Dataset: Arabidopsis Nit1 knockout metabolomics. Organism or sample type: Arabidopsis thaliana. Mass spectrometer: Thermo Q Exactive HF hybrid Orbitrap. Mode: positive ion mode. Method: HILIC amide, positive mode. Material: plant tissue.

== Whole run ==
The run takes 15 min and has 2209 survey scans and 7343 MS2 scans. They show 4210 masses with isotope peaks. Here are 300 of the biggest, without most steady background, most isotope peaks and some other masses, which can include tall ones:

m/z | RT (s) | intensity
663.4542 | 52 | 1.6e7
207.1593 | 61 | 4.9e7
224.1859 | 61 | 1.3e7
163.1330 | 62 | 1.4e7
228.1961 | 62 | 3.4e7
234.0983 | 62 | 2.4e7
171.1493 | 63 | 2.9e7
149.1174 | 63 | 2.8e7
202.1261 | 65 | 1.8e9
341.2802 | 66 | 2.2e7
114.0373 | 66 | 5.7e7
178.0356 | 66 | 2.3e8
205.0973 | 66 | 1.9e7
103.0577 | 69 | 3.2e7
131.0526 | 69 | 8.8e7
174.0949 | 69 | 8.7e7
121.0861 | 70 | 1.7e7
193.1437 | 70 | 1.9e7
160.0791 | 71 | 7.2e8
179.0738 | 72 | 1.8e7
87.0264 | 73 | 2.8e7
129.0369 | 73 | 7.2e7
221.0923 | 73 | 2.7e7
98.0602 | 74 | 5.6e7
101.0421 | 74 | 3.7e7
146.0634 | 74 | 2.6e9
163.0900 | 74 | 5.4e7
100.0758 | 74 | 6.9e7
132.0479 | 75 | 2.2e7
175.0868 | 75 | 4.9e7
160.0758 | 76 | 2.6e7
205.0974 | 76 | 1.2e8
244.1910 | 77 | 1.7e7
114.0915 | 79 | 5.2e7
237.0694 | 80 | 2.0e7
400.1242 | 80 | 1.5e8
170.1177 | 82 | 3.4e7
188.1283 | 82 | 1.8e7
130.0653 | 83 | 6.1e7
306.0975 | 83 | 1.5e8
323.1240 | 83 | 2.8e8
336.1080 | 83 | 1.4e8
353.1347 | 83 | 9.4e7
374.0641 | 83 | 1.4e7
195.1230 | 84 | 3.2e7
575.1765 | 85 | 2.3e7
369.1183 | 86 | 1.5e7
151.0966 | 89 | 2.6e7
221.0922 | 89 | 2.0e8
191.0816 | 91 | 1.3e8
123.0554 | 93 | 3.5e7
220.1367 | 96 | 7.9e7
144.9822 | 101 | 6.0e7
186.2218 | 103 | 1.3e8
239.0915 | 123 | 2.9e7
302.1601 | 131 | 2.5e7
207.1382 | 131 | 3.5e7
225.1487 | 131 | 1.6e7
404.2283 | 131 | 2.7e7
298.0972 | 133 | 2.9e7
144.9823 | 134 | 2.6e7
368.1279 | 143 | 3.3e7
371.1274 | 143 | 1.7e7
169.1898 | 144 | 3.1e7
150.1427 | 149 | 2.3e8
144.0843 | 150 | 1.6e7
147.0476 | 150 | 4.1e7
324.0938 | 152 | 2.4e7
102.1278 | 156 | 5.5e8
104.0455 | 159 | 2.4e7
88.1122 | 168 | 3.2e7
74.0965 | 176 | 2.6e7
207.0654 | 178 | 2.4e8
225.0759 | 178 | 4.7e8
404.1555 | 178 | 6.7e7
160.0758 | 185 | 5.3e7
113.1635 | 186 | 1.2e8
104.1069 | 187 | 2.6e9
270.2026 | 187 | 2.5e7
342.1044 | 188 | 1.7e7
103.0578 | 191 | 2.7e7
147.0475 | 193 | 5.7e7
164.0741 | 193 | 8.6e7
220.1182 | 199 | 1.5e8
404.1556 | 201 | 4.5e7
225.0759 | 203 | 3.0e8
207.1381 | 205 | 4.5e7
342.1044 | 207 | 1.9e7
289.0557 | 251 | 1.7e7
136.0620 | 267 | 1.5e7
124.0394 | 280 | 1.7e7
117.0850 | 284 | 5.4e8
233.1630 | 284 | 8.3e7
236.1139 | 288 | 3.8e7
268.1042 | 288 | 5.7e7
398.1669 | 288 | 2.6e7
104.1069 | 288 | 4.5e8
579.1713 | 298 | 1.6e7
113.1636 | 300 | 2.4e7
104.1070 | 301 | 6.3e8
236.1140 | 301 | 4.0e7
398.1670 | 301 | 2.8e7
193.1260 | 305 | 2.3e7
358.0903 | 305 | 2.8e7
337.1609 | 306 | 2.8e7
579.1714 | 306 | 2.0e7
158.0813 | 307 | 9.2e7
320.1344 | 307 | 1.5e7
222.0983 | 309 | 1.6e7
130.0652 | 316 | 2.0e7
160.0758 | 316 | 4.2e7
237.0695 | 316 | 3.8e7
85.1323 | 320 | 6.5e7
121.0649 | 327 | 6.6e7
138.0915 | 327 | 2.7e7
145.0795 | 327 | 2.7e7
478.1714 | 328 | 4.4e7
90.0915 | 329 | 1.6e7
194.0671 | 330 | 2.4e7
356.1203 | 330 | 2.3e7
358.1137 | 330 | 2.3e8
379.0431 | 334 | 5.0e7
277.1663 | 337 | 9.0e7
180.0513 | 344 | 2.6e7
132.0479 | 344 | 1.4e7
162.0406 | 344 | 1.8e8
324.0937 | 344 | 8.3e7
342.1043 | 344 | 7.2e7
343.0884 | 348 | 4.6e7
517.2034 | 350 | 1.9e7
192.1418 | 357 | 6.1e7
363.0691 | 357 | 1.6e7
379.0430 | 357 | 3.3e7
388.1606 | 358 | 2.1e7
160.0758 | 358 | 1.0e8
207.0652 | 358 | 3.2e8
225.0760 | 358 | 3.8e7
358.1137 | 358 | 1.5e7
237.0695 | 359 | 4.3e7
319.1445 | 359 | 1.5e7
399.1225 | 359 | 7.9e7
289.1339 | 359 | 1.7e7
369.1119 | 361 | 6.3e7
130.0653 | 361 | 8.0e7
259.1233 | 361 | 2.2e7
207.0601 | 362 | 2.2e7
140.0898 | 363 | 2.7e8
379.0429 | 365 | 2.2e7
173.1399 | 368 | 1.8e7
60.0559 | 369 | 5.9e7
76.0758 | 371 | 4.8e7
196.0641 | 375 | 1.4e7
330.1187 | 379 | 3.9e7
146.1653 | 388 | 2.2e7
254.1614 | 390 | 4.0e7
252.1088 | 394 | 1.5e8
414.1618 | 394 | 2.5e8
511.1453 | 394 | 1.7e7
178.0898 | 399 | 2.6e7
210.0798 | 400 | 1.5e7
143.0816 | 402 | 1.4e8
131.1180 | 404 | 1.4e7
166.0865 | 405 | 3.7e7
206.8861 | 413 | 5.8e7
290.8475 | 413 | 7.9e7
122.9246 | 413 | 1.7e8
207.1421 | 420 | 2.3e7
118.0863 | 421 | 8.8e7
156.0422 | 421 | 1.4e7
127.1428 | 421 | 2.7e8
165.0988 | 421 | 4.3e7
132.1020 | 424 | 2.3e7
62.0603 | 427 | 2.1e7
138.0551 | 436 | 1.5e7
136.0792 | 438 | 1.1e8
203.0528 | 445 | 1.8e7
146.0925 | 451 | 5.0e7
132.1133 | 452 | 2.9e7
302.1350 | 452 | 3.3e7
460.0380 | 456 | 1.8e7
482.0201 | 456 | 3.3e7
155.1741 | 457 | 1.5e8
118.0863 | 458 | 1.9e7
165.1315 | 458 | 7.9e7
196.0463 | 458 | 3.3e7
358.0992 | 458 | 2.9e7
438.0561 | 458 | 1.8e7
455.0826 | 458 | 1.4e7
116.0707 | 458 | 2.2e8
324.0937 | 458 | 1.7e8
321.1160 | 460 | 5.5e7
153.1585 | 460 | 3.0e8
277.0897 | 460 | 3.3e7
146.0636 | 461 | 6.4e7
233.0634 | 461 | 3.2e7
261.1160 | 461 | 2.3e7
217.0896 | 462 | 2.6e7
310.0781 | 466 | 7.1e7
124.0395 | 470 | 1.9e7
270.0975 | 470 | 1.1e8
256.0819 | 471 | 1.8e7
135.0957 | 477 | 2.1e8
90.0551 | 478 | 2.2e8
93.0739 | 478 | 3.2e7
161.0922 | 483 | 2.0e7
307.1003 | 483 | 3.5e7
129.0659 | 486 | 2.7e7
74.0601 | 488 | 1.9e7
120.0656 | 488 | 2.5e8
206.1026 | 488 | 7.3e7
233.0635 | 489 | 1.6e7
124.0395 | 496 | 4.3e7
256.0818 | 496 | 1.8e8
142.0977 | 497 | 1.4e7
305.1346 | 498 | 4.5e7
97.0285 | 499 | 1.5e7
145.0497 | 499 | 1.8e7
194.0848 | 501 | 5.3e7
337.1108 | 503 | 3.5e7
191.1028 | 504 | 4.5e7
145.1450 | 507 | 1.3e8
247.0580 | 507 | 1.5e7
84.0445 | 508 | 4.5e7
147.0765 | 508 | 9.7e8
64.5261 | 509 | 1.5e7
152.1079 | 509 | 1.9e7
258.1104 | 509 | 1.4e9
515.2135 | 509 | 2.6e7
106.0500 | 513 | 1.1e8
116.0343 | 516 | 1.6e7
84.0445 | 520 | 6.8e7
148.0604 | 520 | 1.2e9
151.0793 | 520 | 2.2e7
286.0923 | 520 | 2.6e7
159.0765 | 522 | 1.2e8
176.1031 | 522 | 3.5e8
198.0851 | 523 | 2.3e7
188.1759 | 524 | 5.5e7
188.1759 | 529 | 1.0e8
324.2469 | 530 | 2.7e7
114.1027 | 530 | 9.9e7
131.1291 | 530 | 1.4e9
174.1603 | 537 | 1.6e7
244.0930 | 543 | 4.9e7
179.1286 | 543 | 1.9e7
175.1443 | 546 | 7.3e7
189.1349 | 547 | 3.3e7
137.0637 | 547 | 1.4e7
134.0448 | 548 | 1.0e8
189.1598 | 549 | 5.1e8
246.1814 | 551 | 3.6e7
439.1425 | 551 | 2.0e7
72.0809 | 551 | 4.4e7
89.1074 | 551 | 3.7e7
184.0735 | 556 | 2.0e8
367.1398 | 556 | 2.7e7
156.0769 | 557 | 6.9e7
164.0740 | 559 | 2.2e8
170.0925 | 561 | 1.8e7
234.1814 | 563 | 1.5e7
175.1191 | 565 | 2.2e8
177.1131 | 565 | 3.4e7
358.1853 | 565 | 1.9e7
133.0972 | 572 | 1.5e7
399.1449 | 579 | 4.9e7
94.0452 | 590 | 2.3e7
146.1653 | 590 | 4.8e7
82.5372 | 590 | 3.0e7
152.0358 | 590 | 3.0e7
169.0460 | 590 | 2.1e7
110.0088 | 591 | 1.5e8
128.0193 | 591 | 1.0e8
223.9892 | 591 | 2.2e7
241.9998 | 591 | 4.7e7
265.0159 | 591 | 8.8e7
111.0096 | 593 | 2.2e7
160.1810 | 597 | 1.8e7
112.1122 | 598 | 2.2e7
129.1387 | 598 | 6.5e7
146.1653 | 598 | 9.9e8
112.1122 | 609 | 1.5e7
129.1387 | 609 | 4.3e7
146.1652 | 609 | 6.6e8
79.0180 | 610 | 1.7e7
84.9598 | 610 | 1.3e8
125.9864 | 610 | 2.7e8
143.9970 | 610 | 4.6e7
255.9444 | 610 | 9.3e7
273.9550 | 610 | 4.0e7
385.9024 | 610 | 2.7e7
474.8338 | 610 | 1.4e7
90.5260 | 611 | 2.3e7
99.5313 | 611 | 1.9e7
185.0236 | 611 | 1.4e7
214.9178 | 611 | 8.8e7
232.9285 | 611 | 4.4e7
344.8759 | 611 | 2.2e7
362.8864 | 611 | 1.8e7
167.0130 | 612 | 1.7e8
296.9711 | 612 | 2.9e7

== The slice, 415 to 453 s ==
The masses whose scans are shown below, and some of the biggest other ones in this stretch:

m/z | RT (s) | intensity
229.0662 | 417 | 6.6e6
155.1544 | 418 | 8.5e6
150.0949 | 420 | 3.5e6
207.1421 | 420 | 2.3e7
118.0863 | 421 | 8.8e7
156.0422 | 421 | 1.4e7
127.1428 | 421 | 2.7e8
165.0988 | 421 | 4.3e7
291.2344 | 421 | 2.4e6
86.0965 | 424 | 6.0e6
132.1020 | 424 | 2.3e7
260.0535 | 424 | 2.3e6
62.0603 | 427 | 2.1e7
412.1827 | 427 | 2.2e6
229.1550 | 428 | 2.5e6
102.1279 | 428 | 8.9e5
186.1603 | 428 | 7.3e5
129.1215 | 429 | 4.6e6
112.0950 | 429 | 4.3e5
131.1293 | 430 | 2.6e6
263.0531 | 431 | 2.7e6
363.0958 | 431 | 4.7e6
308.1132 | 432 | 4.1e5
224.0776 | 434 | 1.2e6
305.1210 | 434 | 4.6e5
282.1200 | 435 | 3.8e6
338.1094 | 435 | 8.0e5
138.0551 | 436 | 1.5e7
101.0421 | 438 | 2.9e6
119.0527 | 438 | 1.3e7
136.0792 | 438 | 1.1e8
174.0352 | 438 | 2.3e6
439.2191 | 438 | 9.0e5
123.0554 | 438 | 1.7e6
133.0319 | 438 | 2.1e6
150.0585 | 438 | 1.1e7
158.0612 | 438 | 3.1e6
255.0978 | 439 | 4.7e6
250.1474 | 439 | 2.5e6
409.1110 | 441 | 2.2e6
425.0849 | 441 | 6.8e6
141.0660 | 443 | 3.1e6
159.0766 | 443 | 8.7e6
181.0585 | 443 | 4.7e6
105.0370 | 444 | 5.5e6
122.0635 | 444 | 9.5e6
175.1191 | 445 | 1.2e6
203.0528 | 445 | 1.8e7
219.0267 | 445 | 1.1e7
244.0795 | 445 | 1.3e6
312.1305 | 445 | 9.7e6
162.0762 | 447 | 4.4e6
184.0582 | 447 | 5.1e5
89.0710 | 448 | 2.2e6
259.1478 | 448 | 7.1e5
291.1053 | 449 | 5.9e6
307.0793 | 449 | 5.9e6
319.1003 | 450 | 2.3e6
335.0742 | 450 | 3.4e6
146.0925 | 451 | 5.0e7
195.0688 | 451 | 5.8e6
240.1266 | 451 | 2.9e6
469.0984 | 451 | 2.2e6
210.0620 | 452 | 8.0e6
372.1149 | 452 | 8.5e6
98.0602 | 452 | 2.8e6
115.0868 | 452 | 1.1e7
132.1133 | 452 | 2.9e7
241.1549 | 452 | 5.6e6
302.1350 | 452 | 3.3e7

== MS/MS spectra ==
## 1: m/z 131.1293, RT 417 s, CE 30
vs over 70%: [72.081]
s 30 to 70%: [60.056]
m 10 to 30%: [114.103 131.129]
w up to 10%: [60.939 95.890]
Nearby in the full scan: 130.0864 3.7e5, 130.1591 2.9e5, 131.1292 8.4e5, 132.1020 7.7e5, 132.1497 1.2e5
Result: Likely Agmatine, N=C(N)NCCCCN or a close isomer (C5H14N4, [M+H]+). Estimated probability 0.87. Class: Organonitrogen compounds.
Chance of each structure for C5H14N4 [M+H]+: Agmatine, N=C(N)NCCCCN: 0.47; not listed: 0.53
Peaks: 131.129 precursor; 114.103 C5H12N3+ (NH3 lost); 72.081 C4H10N+ (CH5N3 lost)

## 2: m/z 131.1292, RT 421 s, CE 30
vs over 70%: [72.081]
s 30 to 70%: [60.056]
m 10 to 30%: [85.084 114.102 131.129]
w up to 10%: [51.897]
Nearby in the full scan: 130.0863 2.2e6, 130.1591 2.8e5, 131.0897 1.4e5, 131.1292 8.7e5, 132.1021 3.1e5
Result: Likely Agmatine, N=C(N)NCCCCN or a close isomer (C5H14N4, [M+H]+). Estimated probability 0.86. Class: Organonitrogen compounds.
Chance of each structure for C5H14N4 [M+H]+: Agmatine, N=C(N)NCCCCN: 0.47; not listed: 0.53
Peaks: 131.129 precursor; 114.102 C5H12N3+ (NH3 lost); 72.081 C4H10N+ (CH5N3 lost)

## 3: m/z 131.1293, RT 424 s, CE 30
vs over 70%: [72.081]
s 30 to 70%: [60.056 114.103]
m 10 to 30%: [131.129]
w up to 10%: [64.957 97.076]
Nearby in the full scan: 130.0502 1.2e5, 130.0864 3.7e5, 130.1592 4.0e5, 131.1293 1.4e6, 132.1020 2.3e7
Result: Likely Agmatine, N=C(N)NCCCCN or a close isomer (C5H14N4, [M+H]+). Estimated probability 0.87. Class: Organonitrogen compounds.
Chance of each structure for C5H14N4 [M+H]+: Agmatine, N=C(N)NCCCCN: 0.47; not listed: 0.53
Peaks: 131.129 precursor; 114.103 C5H12N3+ (NH3 lost); 72.081 C4H10N+ (CH5N3 lost)

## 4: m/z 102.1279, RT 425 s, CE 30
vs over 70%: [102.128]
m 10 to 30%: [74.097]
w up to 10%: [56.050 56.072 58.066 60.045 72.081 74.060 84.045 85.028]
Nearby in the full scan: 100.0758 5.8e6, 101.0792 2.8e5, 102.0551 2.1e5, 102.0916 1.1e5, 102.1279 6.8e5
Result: Likely formula C6H15N ([M+H]+, ion C6H16N+). Estimated probability 0.89. Class: Organonitrogen compounds.
Chance of each structure for C6H15N [M+H]+: Triethylamine, CCN(CC)CC: 0.42; not listed: 0.58
Peaks: 102.128 precursor; 74.097 C4H12N+ (C2H4 lost); 72.081 C4H10N+ (C2H6 lost); 58.066 C3H8N+ (C3H8 lost)

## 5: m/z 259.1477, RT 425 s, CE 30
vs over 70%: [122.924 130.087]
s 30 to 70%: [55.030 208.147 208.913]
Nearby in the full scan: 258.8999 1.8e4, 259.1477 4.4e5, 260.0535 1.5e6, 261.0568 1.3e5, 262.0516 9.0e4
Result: Ion formula C12H23N2O2S+; adduct and structure open. This ion alone may not settle the call. Much of the strong signal is not assigned to this ion.

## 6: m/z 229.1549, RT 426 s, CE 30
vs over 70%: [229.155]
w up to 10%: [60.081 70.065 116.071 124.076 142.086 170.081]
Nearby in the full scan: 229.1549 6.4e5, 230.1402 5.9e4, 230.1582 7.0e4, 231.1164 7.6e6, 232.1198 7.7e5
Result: [M]+ of C11H21N2O3; best candidate, uncertain: Tmap, CC(C(=O)N1CCCC1C(=O)[O-])[N+](C)(C)C. Estimated probability 0.70. Class: Carboxylic acids and derivatives.
Chance of each structure for C11H20N2O3 [M]+: Tmap, CC(C(=O)N1CCCC1C(=O)[O-])[N+](C)(C)C: 0.70; not listed: 0.30
Peaks: 229.155 precursor; 170.081 C8H12NO3+ (C3H9N lost); 142.086 C7H12NO2+ (C4H9NO lost); 124.076 C7H10NO+; 116.071 C5H10NO2+; 70.065 C4H8N+; 60.081 C3H10N+

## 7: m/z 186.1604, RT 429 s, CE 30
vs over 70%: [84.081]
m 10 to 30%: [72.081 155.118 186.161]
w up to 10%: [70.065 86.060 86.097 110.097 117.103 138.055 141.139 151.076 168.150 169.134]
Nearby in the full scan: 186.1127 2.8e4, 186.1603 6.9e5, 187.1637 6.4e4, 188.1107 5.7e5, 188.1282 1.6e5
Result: Ion formula C9H20N3O+; adduct and structure open. Estimated probability 0.99. Class: Carboxylic acids and derivatives.
Peaks: 186.161 precursor; 168.150 C9H18N3+ (H2O lost); 155.118 C8H15N2O+ (CH5N lost); 141.139 C8H17N2+ (CH3NO lost); 117.103 C5H13N2O+ (C4H7N lost); 110.097 C7H12N+ (C2H8N2O lost); 86.097 C5H12N+; 86.060 C4H8NO+; 84.081 C5H10N+; 72.081 C4H10N+; 70.065 C4H8N+

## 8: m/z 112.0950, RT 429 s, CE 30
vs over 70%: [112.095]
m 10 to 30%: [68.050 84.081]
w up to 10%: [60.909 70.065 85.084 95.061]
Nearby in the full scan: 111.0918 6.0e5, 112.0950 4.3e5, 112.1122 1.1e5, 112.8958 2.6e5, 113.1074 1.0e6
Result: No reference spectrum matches. Formula: undetermined.

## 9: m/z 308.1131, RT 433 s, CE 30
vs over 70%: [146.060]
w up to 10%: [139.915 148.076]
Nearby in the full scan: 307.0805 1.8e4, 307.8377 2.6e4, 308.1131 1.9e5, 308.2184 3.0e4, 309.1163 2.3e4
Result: Ion formula C15H18NO6+; adduct and structure open. Estimated probability 0.97.
Peaks: 148.076 C9H10NO+; 146.060 C9H8NO+

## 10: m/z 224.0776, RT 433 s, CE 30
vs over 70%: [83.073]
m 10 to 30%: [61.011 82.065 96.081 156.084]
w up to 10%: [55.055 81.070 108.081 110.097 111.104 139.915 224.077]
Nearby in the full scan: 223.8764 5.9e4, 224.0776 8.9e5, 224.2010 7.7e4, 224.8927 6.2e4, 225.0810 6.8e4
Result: The ion is best explained as C8H18NO2S2+.
Peaks: 224.077 precursor; 156.084 C8H14NS+; 110.097 C7H12N+; 108.081 C7H10N+; 96.081 C6H10N+; 82.065 C5H8N+; 61.011 C2H5S+; 55.055 C4H7+

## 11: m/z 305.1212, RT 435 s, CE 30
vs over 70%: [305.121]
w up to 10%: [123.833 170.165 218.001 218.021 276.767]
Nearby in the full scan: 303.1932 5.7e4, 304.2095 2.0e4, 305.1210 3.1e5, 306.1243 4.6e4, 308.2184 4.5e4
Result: Ion formula C11H22NaO8+; adduct and structure open. This ion alone may not settle the call.

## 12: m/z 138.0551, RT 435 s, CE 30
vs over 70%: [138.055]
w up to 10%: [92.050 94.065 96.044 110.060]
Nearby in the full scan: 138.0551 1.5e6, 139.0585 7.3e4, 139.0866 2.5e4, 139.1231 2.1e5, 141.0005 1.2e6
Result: Ion formula C7H8NO2+; adduct and structure open. Estimated probability 1.00. Class: Pyridines and derivatives.
Peaks: 138.055 precursor; 110.060 C6H8NO+ (CO lost); 96.044 C5H6NO+ (C2H2O lost); 94.065 C6H8N+ (CO2 lost); 92.050 C6H6N+ (CH2O2 lost)

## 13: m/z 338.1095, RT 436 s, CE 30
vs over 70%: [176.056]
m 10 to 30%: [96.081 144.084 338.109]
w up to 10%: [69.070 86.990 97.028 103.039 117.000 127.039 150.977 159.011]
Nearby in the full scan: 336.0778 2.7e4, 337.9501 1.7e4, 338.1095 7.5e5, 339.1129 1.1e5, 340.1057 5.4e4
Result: Ion formula C13H24NO5S2+; adduct and structure open. Estimated probability 0.97. Class: Organooxygen compounds.
Peaks: 338.109 precursor; 176.056 C7H14NS2+; 144.084 C7H14NS+; 96.081 C6H10N+

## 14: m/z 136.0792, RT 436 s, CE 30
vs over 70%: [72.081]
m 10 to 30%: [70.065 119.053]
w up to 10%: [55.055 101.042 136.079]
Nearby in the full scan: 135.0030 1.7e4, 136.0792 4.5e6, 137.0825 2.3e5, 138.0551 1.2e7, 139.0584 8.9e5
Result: Likely formula C5H13NOS ([M+H]+, ion C5H14NOS+). Estimated probability 0.99.
Chance of each structure for C5H13NOS [M+H]+: 4-methylsulfinylbutan-1-amine, CS(=O)CCCCN: 0.30; not listed: 0.70
Peaks: 136.079 precursor; 119.053 C5H11OS+ (NH3 lost); 101.042 C5H9S+ (H2O + NH3 lost); 72.081 C4H10N+ (CH4OS lost); 70.065 C4H8N+

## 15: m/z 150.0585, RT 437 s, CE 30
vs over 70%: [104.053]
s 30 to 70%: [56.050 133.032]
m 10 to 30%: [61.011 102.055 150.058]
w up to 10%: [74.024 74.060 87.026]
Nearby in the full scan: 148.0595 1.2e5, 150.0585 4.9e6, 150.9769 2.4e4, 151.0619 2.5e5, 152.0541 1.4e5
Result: Level 2: Methionine | C5H11NO2S | [M+H]+ | CSCCC(N)C(=O)O. Compound class: Organic acids and derivatives / Carboxylic acids and derivatives.
Peaks: 150.058 precursor; 133.032 C5H9O2S+ (NH3 lost); 104.053 C4H10NS+ (CH2O2 lost); 102.055 C4H8NO2+ (CH4S lost); 87.026 C4H7S+ (CH5NO2 lost); 74.060 C3H8NO+ (C2H4OS lost); 74.024 C2H4NO2+ (C3H8S lost); 61.011 C2H5S+ (C3H7NO2 lost); 56.050 C3H6N+ (C2H6O2S lost)

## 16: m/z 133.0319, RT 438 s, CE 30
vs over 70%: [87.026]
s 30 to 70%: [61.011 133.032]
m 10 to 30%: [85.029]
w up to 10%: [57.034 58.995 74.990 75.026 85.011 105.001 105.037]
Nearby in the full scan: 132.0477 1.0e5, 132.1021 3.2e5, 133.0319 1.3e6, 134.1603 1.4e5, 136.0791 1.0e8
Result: Elutes with scan 15, and the two masses fit one molecule, C5H11NO2S, as [M+H]+ there and [M+H-NH3]+ here. The ion is then C5H9O2S+.
Peaks: 133.032 precursor; 105.037 C4H9OS+ (CO lost); 87.026 C4H7S+ (CH2O2 lost); 85.029 C4H5O2+ (CH4S lost); 61.011 C2H5S+ (C3H4O2 lost)

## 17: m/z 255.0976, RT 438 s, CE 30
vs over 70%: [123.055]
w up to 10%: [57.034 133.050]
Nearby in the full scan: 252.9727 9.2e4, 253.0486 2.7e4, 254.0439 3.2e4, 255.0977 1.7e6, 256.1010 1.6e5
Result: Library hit: Nicotinamide riboside; C11H15N2O5; [M]+; NC(=O)c1ccc[n+](C2OC(CO)C(O)C2O)c1. Class: Organic oxygen compounds / Organooxygen compounds.
Peaks: 133.050 C5H9O4+ (piece *C1OC(CO)C(O)C1O); 123.055 C6H7N2O+; 57.034 C3H5O+

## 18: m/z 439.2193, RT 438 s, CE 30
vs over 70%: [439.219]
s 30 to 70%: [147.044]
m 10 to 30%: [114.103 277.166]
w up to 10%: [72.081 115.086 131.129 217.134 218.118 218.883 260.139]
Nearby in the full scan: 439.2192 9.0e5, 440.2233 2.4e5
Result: Likely formula C20H30N4O7 ([M+H]+, ion C20H31N4O7+). Estimated probability 0.99. Class: Organooxygen compounds.
Chance of each structure for C20H30N4O7 [M+H]+: N=C(N)NCCCCNC(=O)C=Cc1ccc(OC2OC(CO)C(O)C(O)C2O)cc1 (in silico): 0.21; not listed: 0.79
Peaks: 439.219 precursor; 277.166 C14H21N4O2+; 260.139 C14H18N3O2+; 218.118 C13H16NO2+; 217.134 C13H17N2O+; 147.044 C9H7O2+; 131.129 C5H15N4+; 115.086 C5H11N2O+; 114.103 C5H12N3+

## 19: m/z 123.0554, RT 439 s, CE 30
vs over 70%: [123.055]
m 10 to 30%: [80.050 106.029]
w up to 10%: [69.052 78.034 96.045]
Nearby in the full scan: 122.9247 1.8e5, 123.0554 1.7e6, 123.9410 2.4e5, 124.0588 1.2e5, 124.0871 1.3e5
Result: Appears at about the same time as scan 17, which has this ion among its fragments, so it may be a piece broken off in the ion source. Going by this scan only: Ion formula C6H7N2O+; adduct and structure open. Estimated probability 1.00. Class: Pyridines and derivatives. May be an in-source fragment.
Peaks: 123.055 precursor; 106.029 C6H4NO+ (NH3 lost); 96.045 C5H6NO+ (HCN lost); 80.050 C5H6N+ (HNCO lost); 78.034 C5H4N+ (CH3NO lost)

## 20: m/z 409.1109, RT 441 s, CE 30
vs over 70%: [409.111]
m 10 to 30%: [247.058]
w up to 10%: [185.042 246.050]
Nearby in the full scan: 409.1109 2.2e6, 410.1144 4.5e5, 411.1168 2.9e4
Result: Likely formula C17H22O10 ([M+Na]+, ion C17H22NaO10+). Estimated probability 1.00. Class: Organooxygen compounds.
Chance of each structure for C17H22O10 [M+Na]+: Sinapic acid O-glucoside, COc1cc(C=CC(=O)O)cc(OC)c1OC1OC(CO)C(O)C(O)C1O: 0.48; Sinapoylhexoside, COc1cc(C=CC(=O)OC2OC(CO)C(O)C(O)C2O)cc(OC)c1O: 0.03; not listed: 0.49
Peaks: 409.111 precursor; 247.058 C11H12NaO5+; 246.050 C11H11NaO5+•; 185.042 C6H10NaO5+

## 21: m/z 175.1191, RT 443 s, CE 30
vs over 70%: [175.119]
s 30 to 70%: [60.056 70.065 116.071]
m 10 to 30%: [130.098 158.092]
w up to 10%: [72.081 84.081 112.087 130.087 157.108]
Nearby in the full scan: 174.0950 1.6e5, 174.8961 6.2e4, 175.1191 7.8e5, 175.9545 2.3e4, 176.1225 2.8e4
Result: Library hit: Arginine; C6H14N4O2; [M+H]+; NC(N)=NCCCC(N)C(=O)O. Belongs to Organic acids and derivatives / Carboxylic acids and derivatives.
Peaks: 175.119 precursor; 158.092 C6H12N3O2+ (NH3 lost); 157.108 C6H13N4O+ (H2O lost); 130.098 C5H12N3O+ (CH3NO lost); 116.071 C5H10NO2+ (piece *CCCC(N)C(=O)O); 112.087 C5H10N3+ (CH5NO2 lost); 72.081 C4H10N+; 70.065 C4H8N+

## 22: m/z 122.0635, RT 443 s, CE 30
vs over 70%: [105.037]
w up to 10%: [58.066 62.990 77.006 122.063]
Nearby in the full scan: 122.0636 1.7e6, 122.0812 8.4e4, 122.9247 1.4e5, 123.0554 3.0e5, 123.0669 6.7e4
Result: Ion formula C4H12NOS+; adduct and structure open. Estimated probability 1.00.
Peaks: 122.063 precursor; 105.037 C4H9OS+ (NH3 lost); 77.006 C2H5OS+ (C2H7N lost); 58.066 C3H8N+ (CH4OS lost)

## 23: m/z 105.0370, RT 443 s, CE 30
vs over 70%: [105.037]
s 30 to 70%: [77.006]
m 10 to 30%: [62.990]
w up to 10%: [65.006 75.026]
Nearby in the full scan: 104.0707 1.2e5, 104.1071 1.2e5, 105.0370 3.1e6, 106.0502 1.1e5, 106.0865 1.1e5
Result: Elutes with scan 22, whose fragments include this mass, so it may be a piece broken off in the ion source. From this scan alone: Likely formula C4H8OS ([M+H]+, ion C4H9OS+). Estimated probability 0.89.
Chance of each structure for C4H8OS [M+H]+: tetrahydrothiophene 1-oxide, O=S1CCCC1: 0.38; not listed: 0.62
Peaks: 105.037 precursor; 77.006 C2H5OS+ (C2H4 lost); 75.026 C3H7S+ (CH2O lost); 62.990 CH3OS+ (C3H6 lost)

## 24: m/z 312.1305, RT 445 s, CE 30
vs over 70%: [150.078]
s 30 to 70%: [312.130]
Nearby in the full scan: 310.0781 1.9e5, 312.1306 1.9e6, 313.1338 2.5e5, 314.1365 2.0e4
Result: Likely formula C12H17N5O5 ([M+H]+, ion C12H18N5O5+). Estimated probability 0.94.
Chance of each structure for C12H17N5O5 [M+H]+: CNc1ncnc2c1ncn2C1OC(CO)C(O)C(O)C1O: 0.15; not listed: 0.85
Peaks: 312.130 precursor; 150.078 C6H8N5+

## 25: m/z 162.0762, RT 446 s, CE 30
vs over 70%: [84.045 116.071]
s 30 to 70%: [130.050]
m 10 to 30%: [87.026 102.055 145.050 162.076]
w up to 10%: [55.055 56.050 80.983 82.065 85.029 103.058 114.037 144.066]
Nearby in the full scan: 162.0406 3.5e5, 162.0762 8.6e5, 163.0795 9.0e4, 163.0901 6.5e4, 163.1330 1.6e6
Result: Putatively Glutamic acid gamma methyl ester (C6H11NO4, [M+H]+): COC(=O)CCC(N)C(=O)O.
Peaks: 162.076 precursor; 145.050 C6H9O4+ (NH3 lost); 144.066 C6H10NO3+ (H2O lost); 130.050 C5H8NO3+ (CH4O lost); 116.071 C5H10NO2+ (CH2O2 lost); 102.055 C4H8NO2+ (piece *CCC(N)C(=O)O); 85.029 C4H5O2+ (C2H7NO2 lost); 84.045 C4H6NO+ (C2H6O3 lost); 56.050 C3H6N+

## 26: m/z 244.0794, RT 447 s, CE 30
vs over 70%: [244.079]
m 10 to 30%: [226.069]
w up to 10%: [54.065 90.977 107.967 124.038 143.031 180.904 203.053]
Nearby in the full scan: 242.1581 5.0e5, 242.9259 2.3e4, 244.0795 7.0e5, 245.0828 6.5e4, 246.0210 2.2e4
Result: Likely formula C8H15NO6 ([M+Na]+, ion C8H15NNaO6+). Estimated probability 0.99. Class: Organooxygen compounds.
Chance of each structure for C8H15NO6 [M+Na]+: N-Acetyl-D-Mannosamine, CC(=O)NC(C=O)C(O)C(O)C(O)CO: 0.11; N#CCC(O)C(O)C(O)C(O)C(O)CO (in silico): 0.04; not listed: 0.85
Peaks: 244.079 precursor; 226.069 C8H13NNaO5+ (H2O lost); 203.053 C6H12NaO6+ (C2H3N lost); 143.031 C4H8NaO4+; 124.038 C4H7NNaO2+

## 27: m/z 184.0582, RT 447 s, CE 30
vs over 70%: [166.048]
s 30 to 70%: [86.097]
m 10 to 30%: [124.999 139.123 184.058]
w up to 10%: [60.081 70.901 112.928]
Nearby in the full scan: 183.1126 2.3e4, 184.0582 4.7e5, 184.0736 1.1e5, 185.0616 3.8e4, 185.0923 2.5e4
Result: Comes out with scan 25, and the two masses fit one molecule, C6H11NO4, as [M+H]+ there and [M+Na]+ here. So this ion is probably C6H11NNaO4+.

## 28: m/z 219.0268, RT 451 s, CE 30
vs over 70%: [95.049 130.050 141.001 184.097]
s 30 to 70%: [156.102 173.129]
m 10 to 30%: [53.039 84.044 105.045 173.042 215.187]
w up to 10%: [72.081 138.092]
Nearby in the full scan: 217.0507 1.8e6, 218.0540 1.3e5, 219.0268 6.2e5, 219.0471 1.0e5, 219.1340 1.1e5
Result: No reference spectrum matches. Formula: undetermined. By mass alone: 130.050 C5H8NO3+, 95.049 C6H7O+, 84.044 C4H6NO+, 53.039 C4H5+.

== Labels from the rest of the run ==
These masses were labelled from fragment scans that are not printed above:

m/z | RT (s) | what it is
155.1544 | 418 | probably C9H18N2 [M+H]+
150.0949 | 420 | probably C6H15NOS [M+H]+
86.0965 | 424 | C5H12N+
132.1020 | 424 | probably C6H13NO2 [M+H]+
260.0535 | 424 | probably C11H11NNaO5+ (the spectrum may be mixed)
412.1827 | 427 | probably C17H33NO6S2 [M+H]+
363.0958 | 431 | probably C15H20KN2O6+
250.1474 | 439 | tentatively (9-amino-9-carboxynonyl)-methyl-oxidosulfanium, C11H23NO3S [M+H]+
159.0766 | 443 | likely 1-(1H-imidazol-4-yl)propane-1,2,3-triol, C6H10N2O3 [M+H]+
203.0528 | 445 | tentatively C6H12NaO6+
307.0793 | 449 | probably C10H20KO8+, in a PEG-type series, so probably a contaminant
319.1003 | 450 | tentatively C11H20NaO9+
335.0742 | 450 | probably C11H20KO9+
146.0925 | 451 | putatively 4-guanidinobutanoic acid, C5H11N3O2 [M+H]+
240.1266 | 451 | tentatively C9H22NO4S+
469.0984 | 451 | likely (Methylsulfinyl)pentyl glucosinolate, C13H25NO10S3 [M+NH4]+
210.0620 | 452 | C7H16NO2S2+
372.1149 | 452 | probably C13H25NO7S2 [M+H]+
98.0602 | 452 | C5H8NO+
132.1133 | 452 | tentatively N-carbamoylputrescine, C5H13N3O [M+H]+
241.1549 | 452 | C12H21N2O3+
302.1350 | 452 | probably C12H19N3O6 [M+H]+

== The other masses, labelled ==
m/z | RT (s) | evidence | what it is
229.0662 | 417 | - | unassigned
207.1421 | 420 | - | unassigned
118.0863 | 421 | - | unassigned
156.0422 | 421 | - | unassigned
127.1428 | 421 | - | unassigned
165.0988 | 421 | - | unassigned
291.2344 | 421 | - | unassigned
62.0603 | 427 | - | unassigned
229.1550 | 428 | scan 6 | tentatively Tmap, C11H21N2O3 [M]+
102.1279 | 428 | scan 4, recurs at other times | probably C6H15N [M+H]+ (perhaps background, or a peak's tail)
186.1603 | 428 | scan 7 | C9H20N3O+
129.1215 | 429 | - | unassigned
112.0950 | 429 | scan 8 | unassigned
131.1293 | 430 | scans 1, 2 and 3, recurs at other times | likely Agmatine or an isomer, C5H14N4 [M+H]+ (perhaps background, or a peak's tail)
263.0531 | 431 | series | likely an ethoxylated polymer, one of a series 44.026 Da apart in neutral mass
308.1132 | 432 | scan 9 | C15H18NO6+
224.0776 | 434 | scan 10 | C8H18NO2S2+
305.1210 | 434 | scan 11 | probably C11H22NaO8+
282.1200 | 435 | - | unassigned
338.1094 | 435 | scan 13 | C13H24NO5S2+
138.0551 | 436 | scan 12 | C7H8NO2+
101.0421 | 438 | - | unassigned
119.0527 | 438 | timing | probably [M+H-NH3]+ of the molecule that gives 136.0792 (C5H13NOS)
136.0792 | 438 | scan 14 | probably C5H13NOS [M+H]+
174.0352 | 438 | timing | probably [M+K]+ of the molecule that gives 136.0792 (C5H13NOS)
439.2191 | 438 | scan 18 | probably C20H30N4O7 [M+H]+
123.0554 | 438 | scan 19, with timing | C6H7N2O+, probably an in-source fragment of the molecule that gives 255.0978 (putatively Nicotinamide riboside)
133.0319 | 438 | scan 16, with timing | probably [M+H-NH3]+ of the molecule that gives 150.0585 (putatively Methionine)
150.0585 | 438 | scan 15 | putatively Methionine, C5H11NO2S [M+H]+
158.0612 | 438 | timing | probably [M+Na]+ of the molecule that gives 136.0792 (C5H13NOS)
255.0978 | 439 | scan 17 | putatively Nicotinamide riboside, C11H15N2O5 [M]+
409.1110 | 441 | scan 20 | probably C17H22O10 [M+Na]+
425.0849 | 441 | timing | probably [M+K]+ of the molecule that gives 409.1110 (C17H22O10)
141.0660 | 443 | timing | probably [M+H-H2O]+ of the molecule that gives 159.0766 (likely 1-(1H-imidazol-4-yl)propane-1,2,3-triol)
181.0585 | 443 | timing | probably [M+Na]+ of the molecule that gives 159.0766 (likely 1-(1H-imidazol-4-yl)propane-1,2,3-triol)
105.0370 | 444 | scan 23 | probably C4H8OS [M+H]+
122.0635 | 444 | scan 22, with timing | probably [M+NH4]+ of the molecule that gives 105.0370 (C4H8OS)
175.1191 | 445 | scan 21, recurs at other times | putatively Arginine, C6H14N4O2 [M+H]+ (perhaps background, or a peak's tail)
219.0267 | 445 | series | likely an ethoxylated polymer, one of a series 44.026 Da apart in neutral mass
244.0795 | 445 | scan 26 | probably C8H15NO6 [M+Na]+
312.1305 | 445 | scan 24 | probably C12H17N5O5 [M+H]+
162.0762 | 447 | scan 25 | putatively Glutamic acid gamma methyl ester, C6H11NO4 [M+H]+
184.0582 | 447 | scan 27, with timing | probably [M+Na]+ of the molecule that gives 162.0762 (putatively Glutamic acid gamma methyl ester)
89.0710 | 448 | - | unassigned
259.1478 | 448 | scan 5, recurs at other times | probably C12H23N2O2S+ (the spectrum may be mixed) (perhaps background, or a peak's tail)
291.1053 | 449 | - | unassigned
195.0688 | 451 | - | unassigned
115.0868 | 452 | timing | probably [M+H-NH3]+ of the molecule that gives 132.1133 (tentatively N-carbamoylputrescine)

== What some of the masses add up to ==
- At 438 s, 4 masses probably come from one molecule, C5H13NOS: 136.0792 [M+H]+, 158.0612 [M+Na]+, 174.0352 [M+K]+ and 119.0527 [M+H-NH3]+.
- At 438 s, 2 masses probably come from one molecule, putatively Methionine (C5H11NO2S): 150.0585 [M+H]+ and 133.0319 [M+H-NH3]+.
- At 439 s, 2 masses probably come from one molecule, putatively Nicotinamide riboside (C11H15N2O5): 255.0978 [M]+ and 123.0554 fragment.
- At 441 s, 2 masses probably come from one molecule, C17H22O10: 409.1110 [M+Na]+ and 425.0849 [M+K]+.
- At 443 s, 3 masses probably come from one molecule, likely 1-(1H-imidazol-4-yl)propane-1,2,3-triol (C6H10N2O3): 159.0766 [M+H]+, 181.0585 [M+Na]+ and 141.0660 [M+H-H2O]+.
- At 444 s, 2 masses probably come from one molecule, C4H8OS: 105.0370 [M+H]+ and 122.0635 [M+NH4]+.
- At 447 s, 2 masses probably come from one molecule, putatively Glutamic acid gamma methyl ester (C6H11NO4): 162.0762 [M+H]+ and 184.0582 [M+Na]+.
- At 452 s, 2 masses probably come from one molecule, tentatively N-carbamoylputrescine (C5H13N3O): 132.1133 [M+H]+ and 115.0868 [M+H-NH3]+.